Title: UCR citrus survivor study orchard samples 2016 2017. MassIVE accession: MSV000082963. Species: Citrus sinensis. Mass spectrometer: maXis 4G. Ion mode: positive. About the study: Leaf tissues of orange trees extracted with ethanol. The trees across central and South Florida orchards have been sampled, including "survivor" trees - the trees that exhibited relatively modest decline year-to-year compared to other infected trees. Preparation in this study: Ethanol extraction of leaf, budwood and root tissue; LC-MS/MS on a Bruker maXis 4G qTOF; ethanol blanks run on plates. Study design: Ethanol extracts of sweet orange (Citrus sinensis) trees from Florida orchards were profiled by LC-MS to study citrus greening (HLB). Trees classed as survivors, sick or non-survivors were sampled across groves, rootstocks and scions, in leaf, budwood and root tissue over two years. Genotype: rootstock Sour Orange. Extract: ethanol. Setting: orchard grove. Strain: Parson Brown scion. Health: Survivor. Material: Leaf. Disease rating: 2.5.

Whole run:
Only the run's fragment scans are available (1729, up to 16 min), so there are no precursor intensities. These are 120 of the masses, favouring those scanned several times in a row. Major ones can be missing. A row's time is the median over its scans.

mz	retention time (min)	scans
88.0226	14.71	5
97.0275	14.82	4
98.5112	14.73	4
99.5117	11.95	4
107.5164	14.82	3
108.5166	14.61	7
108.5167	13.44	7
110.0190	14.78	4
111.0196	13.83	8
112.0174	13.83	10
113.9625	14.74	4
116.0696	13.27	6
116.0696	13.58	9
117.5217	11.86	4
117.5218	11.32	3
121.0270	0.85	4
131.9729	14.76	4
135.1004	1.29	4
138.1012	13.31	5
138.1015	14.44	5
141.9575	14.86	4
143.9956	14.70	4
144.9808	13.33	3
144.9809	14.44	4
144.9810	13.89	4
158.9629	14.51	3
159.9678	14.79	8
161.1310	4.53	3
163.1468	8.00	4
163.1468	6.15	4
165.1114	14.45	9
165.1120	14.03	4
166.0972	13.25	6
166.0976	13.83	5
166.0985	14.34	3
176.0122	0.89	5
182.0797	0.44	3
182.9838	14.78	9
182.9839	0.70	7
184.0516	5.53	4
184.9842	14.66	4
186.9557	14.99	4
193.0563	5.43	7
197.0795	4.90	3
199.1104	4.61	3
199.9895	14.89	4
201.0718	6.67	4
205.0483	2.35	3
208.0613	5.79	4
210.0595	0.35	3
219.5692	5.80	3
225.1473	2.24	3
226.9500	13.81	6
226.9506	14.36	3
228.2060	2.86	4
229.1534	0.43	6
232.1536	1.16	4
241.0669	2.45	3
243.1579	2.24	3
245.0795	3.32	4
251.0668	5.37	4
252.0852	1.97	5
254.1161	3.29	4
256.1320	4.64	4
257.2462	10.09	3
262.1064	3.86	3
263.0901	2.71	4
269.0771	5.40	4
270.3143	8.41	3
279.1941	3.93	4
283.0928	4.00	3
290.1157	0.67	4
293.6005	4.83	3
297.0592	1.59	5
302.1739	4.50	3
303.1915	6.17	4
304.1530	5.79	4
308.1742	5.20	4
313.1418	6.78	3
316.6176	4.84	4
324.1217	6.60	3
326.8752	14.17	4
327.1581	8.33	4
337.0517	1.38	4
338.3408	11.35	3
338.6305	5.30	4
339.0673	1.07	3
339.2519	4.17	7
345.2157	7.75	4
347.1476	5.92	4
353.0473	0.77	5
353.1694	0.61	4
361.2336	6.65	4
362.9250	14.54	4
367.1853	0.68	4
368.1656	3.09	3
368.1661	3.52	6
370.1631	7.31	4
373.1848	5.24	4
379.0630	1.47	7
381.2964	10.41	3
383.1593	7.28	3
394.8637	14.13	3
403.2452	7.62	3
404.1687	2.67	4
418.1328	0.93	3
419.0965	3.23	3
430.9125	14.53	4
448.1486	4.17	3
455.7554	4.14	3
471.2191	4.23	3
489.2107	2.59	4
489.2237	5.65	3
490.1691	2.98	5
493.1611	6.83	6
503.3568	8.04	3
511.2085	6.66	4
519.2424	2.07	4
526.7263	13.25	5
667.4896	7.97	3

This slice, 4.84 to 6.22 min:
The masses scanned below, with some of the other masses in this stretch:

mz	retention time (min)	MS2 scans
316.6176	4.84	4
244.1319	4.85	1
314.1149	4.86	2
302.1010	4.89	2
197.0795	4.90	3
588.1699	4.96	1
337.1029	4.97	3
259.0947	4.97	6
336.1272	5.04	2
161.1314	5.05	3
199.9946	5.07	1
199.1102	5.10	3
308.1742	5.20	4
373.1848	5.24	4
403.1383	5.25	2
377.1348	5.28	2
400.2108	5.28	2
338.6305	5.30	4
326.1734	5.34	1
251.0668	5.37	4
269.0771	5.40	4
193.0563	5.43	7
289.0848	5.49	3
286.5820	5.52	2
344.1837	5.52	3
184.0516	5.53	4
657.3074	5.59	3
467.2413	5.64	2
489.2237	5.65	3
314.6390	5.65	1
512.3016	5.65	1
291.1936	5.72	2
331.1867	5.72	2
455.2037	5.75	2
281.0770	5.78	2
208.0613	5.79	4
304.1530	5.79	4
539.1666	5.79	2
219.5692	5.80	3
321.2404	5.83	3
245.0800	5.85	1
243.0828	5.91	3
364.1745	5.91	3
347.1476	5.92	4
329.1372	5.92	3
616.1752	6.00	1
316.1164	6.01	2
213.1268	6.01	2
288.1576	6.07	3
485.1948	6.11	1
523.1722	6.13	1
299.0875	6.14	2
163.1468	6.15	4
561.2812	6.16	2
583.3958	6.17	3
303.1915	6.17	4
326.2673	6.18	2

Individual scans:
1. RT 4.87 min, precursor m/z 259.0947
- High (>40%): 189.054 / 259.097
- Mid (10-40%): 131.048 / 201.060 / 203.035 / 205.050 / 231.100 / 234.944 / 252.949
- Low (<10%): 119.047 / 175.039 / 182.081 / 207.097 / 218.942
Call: Composition C15H15O4+; not identified further. This scan alone may not settle the call.
Assigned peaks:
- 259.097 = C15H15O4+ (precursor)
- 231.100 = C14H15O3+
- 189.054 = C11H9O3+
- 131.048 = C9H7O+
- 119.047 = C8H7O+

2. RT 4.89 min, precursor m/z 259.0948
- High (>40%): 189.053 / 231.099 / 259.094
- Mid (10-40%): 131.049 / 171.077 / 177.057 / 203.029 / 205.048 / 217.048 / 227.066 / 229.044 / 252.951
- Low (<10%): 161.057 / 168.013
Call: Composition C15H15O4+; not identified further. This scan alone may not settle the call.
Assigned peaks:
- 259.094 = C15H15O4+ (precursor)
- 231.099 = C14H15O3+
- 217.048 = C12H9O4+
- 205.048 = C11H9O4+
- 189.053 = C11H9O3+
- 171.077 = C12H11O+
- 131.049 = C9H7O+

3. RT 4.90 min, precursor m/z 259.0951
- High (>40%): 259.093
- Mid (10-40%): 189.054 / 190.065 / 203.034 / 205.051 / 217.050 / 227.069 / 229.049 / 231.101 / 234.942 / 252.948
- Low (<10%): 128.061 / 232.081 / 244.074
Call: Ion formula probably C15H15O4+.
Assigned peaks:
- 259.093 = C15H15O4+ (precursor)
- 231.101 = C14H15O3+
- 229.049 = C13H9O4+
- 227.069 = C14H11O3+
- 217.050 = C12H9O4+
- 189.054 = C11H9O3+

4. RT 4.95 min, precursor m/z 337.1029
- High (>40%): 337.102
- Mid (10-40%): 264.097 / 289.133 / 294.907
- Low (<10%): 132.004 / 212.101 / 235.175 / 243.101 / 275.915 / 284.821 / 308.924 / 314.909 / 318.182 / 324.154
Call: Ion formula probably C18H18NaO5+. This ion alone may not settle the call.

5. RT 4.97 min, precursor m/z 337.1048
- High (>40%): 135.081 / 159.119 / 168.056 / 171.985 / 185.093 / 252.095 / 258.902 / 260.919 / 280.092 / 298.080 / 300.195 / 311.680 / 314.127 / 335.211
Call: Composition C18H18NaO5+; not identified further. This ion alone may not settle the call.

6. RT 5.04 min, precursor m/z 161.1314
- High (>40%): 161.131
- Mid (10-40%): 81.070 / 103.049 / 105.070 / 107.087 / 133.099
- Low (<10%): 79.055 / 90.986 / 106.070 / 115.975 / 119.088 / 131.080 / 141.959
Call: Composition C12H17+; not identified further. This scan alone may not settle the call.

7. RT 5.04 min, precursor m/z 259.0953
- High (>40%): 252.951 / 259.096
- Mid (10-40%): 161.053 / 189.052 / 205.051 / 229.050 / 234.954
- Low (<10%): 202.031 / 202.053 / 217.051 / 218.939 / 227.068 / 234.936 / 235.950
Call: Composition C15H15O4+; not identified further. This scan alone may not settle the call.

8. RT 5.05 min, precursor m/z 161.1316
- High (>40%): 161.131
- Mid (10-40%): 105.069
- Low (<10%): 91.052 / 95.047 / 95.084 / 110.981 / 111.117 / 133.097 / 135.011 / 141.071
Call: Ion formula probably C12H17+.
Assigned peaks:
- 161.131 = C12H17+ (precursor)
- 111.117 = C8H15+
- 105.069 = C8H9+
- 95.084 = C7H11+
- 91.052 = C7H7+

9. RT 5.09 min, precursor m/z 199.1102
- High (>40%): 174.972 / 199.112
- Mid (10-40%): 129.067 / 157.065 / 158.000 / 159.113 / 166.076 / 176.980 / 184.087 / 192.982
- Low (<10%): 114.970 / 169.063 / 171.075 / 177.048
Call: Ion formula probably C14H15O+. This scan alone may not settle the call.

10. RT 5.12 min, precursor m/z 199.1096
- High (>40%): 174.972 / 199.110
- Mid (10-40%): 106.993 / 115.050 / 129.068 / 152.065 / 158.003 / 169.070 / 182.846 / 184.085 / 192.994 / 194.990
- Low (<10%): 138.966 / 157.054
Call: Ion formula probably C14H15O+. This scan alone may not settle the call. Some main peaks are unassigned, so the spectrum may be mixed.

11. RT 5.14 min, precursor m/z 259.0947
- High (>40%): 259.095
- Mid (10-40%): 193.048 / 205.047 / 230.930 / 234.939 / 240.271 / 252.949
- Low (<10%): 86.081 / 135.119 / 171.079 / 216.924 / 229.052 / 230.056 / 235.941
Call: Composition C15H15O4+; not identified further. This scan alone may not settle the call.

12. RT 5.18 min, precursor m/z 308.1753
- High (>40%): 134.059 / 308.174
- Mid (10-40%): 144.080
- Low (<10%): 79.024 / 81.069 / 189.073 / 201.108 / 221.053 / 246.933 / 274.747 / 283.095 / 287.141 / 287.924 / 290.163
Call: Ion C19H22N3O+, likely [M+H]+ of C19H21N3O; structure open.
Assigned peaks:
- 308.174 = C19H22N3O+ (precursor)
- 290.163 = C19H20N3+
- 144.080 = C10H10N+
- 134.059 = C8H8NO+
- 81.069 = C6H9+
Chance of each structure for C19H21N3O [M+H]+:
- Evodiamide, CNc1ccccc1C(=O)N(C)CCc1c[nH]c2ccccc12, p=0.38
- CNc1ccccc1C(=O)NCCCc1c[nH]c2ccccc12 (in silico), p=0.04
- something else, p=0.58

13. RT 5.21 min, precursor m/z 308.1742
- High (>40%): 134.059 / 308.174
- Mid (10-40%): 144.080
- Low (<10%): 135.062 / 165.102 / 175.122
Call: [M+H]+ of C19H21N3O, probably Evodiamide, CNc1ccccc1C(=O)N(C)CCc1c[nH]c2ccccc12.
Assigned peaks:
- 308.174 = C19H22N3O+ (precursor)
- 144.080 = C10H10N+ (*CCc1c[nH]c2ccccc12)
- 134.059 = C8H8NO+ (*C(=O)c1ccccc1NC)
Chance of each structure for C19H21N3O [M+H]+:
- Evodiamide, CNc1ccccc1C(=O)N(C)CCc1c[nH]c2ccccc12, p=0.74
- something else, p=0.26

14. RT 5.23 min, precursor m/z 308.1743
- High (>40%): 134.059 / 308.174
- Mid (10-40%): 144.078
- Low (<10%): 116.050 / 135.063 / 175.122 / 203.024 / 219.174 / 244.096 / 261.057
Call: [M+H]+ of C19H21N3O, probably Evodiamide, CNc1ccccc1C(=O)N(C)CCc1c[nH]c2ccccc12.
Assigned peaks:
- 308.174 = C19H22N3O+ (precursor)
- 175.122 = C11H15N2+ (*N(C)CCc1c[nH]c2ccccc12)
- 144.078 = C10H10N+ (*CCc1c[nH]c2ccccc12)
- 134.059 = C8H8NO+ (*C(=O)c1ccccc1NC)
Chance of each structure for C19H21N3O [M+H]+:
- Evodiamide, CNc1ccccc1C(=O)N(C)CCc1c[nH]c2ccccc12, p=0.73
- something else, p=0.27

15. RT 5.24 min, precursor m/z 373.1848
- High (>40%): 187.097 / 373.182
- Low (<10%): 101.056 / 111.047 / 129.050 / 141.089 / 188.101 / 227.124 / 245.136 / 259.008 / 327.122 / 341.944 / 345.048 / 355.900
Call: Composition C18H29O8+; not identified further. This scan alone may not settle the call.

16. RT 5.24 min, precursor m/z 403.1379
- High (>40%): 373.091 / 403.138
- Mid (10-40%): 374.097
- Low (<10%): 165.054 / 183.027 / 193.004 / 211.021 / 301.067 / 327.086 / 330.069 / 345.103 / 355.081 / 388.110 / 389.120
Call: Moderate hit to Nobiletin, COc1ccc(-c2cc(=O)c3c(OC)c(OC)c(OC)c(OC)c3o2)cc1OC; C21H22O8 as [M+H]+. The formula is firmer than the structure.
Assigned peaks:
- 403.138 = C21H23O8+ (precursor)
- 373.091 = C19H17O8+
- 355.081 = C19H15O7+
- 327.086 = C18H15O6+
- 301.067 = C16H13O6+
- 211.021 = C9H7O6+
- 183.027 = C8H7O5+
- 165.054 = C9H9O3+

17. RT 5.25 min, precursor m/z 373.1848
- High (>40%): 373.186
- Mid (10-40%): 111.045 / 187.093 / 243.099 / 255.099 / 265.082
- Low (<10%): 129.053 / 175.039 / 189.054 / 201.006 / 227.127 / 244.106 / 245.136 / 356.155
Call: Composition C18H29O8+; not identified further. This scan alone may not settle the call.

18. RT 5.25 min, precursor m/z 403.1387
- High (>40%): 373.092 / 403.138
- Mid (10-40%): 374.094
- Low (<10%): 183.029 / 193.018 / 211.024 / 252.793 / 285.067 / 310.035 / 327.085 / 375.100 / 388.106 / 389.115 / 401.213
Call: Composition C21H23O8+; not identified further. This scan alone may not settle the call.

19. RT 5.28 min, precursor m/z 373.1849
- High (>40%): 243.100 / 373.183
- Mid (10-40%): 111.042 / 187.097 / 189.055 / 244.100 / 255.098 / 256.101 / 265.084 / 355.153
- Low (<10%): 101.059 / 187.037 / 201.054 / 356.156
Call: Composition C18H29O8+; not identified further. This scan alone may not settle the call.
Assigned peaks:
- 373.183 = C18H29O8+ (precursor)
- 255.098 = C16H15O3+
- 243.100 = C15H15O3+
- 201.054 = C12H9O3+
- 187.037 = C11H7O3+
- 111.042 = C6H7O2+
- 101.059 = C5H9O2+
Chance of each structure:
- CC1COC(=O)CCCCC(=O)OC(C)COC(=O)CCCCC(=O)O1 as [M+H]+ (in silico), p=0.09
- CC(COC(=O)CCCCC(=O)O)OCC(C)OC(=O)CCCCC(=O)O as [M+H-H2O]+, p=0.05
- O=C1CCCCC(=O)OCCCOC(=O)CCCCC(=O)OCCCO1 as [M+H]+ (in silico), p=0.03
- something else, p=0.83

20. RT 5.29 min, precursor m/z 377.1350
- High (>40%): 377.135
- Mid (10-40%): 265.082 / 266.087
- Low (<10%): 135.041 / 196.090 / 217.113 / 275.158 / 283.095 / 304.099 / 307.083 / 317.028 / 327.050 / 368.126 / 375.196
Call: Ion formula probably C21H22NaO5+.
Assigned peaks:
- 377.135 = C21H22NaO5+ (precursor)
- 283.095 = C17H15O4+
- 135.041 = C6H8NaO2+

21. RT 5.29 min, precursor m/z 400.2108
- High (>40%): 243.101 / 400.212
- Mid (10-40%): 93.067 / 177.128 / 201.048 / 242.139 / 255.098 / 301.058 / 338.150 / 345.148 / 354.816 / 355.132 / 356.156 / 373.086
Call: Ion formula probably C23H30NO5+.

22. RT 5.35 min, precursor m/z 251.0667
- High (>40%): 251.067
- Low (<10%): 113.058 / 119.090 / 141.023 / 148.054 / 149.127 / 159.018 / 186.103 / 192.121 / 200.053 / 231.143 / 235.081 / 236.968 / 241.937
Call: Ion formula probably C14H12NaO3+. This scan alone may not settle the call.

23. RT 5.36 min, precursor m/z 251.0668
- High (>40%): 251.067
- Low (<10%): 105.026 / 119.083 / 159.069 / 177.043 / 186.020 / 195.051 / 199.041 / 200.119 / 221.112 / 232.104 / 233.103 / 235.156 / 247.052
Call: Ion formula probably C14H12NaO3+. This scan alone may not settle the call.

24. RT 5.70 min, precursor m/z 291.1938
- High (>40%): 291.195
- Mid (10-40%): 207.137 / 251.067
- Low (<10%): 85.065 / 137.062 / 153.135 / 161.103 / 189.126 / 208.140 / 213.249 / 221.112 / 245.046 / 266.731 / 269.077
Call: Ion formula probably C18H27O3+. This scan alone may not settle the call.

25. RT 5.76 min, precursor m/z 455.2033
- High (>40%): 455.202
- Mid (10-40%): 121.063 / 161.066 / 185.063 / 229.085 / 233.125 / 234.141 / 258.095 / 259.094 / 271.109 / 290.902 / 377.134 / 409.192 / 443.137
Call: Ion formula probably C26H31O7+. This scan alone may not settle the call.

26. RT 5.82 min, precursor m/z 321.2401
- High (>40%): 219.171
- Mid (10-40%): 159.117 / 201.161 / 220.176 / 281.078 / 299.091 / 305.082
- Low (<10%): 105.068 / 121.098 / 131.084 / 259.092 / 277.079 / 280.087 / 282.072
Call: Ion C20H33O3+, likely [M+H]+ of C20H32O3; structure open.
Assigned peaks:
- 219.171 = C15H23O+
- 201.161 = C15H21+
- 159.117 = C12H15+
- 131.084 = C10H11+
- 105.068 = C8H9+

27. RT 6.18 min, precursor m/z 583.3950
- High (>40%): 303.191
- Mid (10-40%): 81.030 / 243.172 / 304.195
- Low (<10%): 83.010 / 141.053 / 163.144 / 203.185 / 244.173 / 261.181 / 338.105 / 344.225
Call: Composition C34H56NaO6+; not identified further.
Assigned peaks:
- 243.172 = C17H23O+
- 81.030 = C3H6NaO+

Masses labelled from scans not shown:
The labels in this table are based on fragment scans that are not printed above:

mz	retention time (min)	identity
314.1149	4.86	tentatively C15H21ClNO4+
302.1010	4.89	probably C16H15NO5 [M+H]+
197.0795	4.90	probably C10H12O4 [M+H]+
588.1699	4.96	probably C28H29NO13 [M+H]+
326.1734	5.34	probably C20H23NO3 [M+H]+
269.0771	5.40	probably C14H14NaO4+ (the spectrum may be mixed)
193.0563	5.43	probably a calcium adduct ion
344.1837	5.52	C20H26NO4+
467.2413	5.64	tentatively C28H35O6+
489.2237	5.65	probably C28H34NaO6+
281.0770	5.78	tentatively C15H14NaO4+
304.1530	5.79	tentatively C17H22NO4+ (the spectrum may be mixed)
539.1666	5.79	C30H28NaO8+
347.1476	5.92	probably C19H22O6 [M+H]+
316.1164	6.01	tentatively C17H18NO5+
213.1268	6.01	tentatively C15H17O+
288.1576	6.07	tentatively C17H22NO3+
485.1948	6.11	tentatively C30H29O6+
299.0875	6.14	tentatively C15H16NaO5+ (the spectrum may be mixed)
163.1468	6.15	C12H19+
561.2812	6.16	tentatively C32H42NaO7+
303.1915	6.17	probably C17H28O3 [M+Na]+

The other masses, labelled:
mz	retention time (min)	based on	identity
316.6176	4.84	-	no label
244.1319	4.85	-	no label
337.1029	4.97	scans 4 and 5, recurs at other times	tentatively C18H18NaO5+ (perhaps background, or a peak's tail)
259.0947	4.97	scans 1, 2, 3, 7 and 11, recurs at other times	probably C15H15O4+ (perhaps background, or a peak's tail)
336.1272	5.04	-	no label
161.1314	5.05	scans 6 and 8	probably C12H17+
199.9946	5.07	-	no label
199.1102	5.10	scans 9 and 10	tentatively C14H15O+
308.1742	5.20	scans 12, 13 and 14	likely Evodiamide, C19H21N3O [M+H]+
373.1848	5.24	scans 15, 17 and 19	probably C18H29O8+
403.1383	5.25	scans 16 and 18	tentatively Nobiletin or an isomer, C21H22O8 [M+H]+
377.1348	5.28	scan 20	tentatively C21H22NaO5+
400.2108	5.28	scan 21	tentatively C23H30NO5+
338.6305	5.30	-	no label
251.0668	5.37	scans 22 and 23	tentatively C14H12NaO3+
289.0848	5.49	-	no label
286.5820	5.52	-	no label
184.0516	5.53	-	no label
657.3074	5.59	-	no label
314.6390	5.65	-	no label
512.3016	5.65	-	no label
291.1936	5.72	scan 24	tentatively C18H27O3+
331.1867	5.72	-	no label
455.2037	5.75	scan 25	tentatively C26H31O7+
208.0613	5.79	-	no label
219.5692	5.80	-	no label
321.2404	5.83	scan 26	probably C20H32O3 [M+H]+
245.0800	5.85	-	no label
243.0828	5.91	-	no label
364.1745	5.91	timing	probably [M+NH4]+ of the molecule that gives 347.1476 (C19H22O6)
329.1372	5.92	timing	probably [M+H-H2O]+ of the molecule that gives 347.1476 (C19H22O6)
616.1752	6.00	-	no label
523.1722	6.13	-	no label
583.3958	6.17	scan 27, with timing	probably [2M+Na]+ of the molecule that gives 303.1915 (C17H28O3)
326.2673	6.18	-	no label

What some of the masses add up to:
- At 5.92 min, 3 masses probably come from one molecule, C19H22O6: 347.1476 [M+H]+, 364.1745 [M+NH4]+ and 329.1372 [M+H-H2O]+.
- At 6.17 min, 2 masses probably come from one molecule, C17H28O3: 303.1915 [M+Na]+ and 583.3958 [2M+Na]+.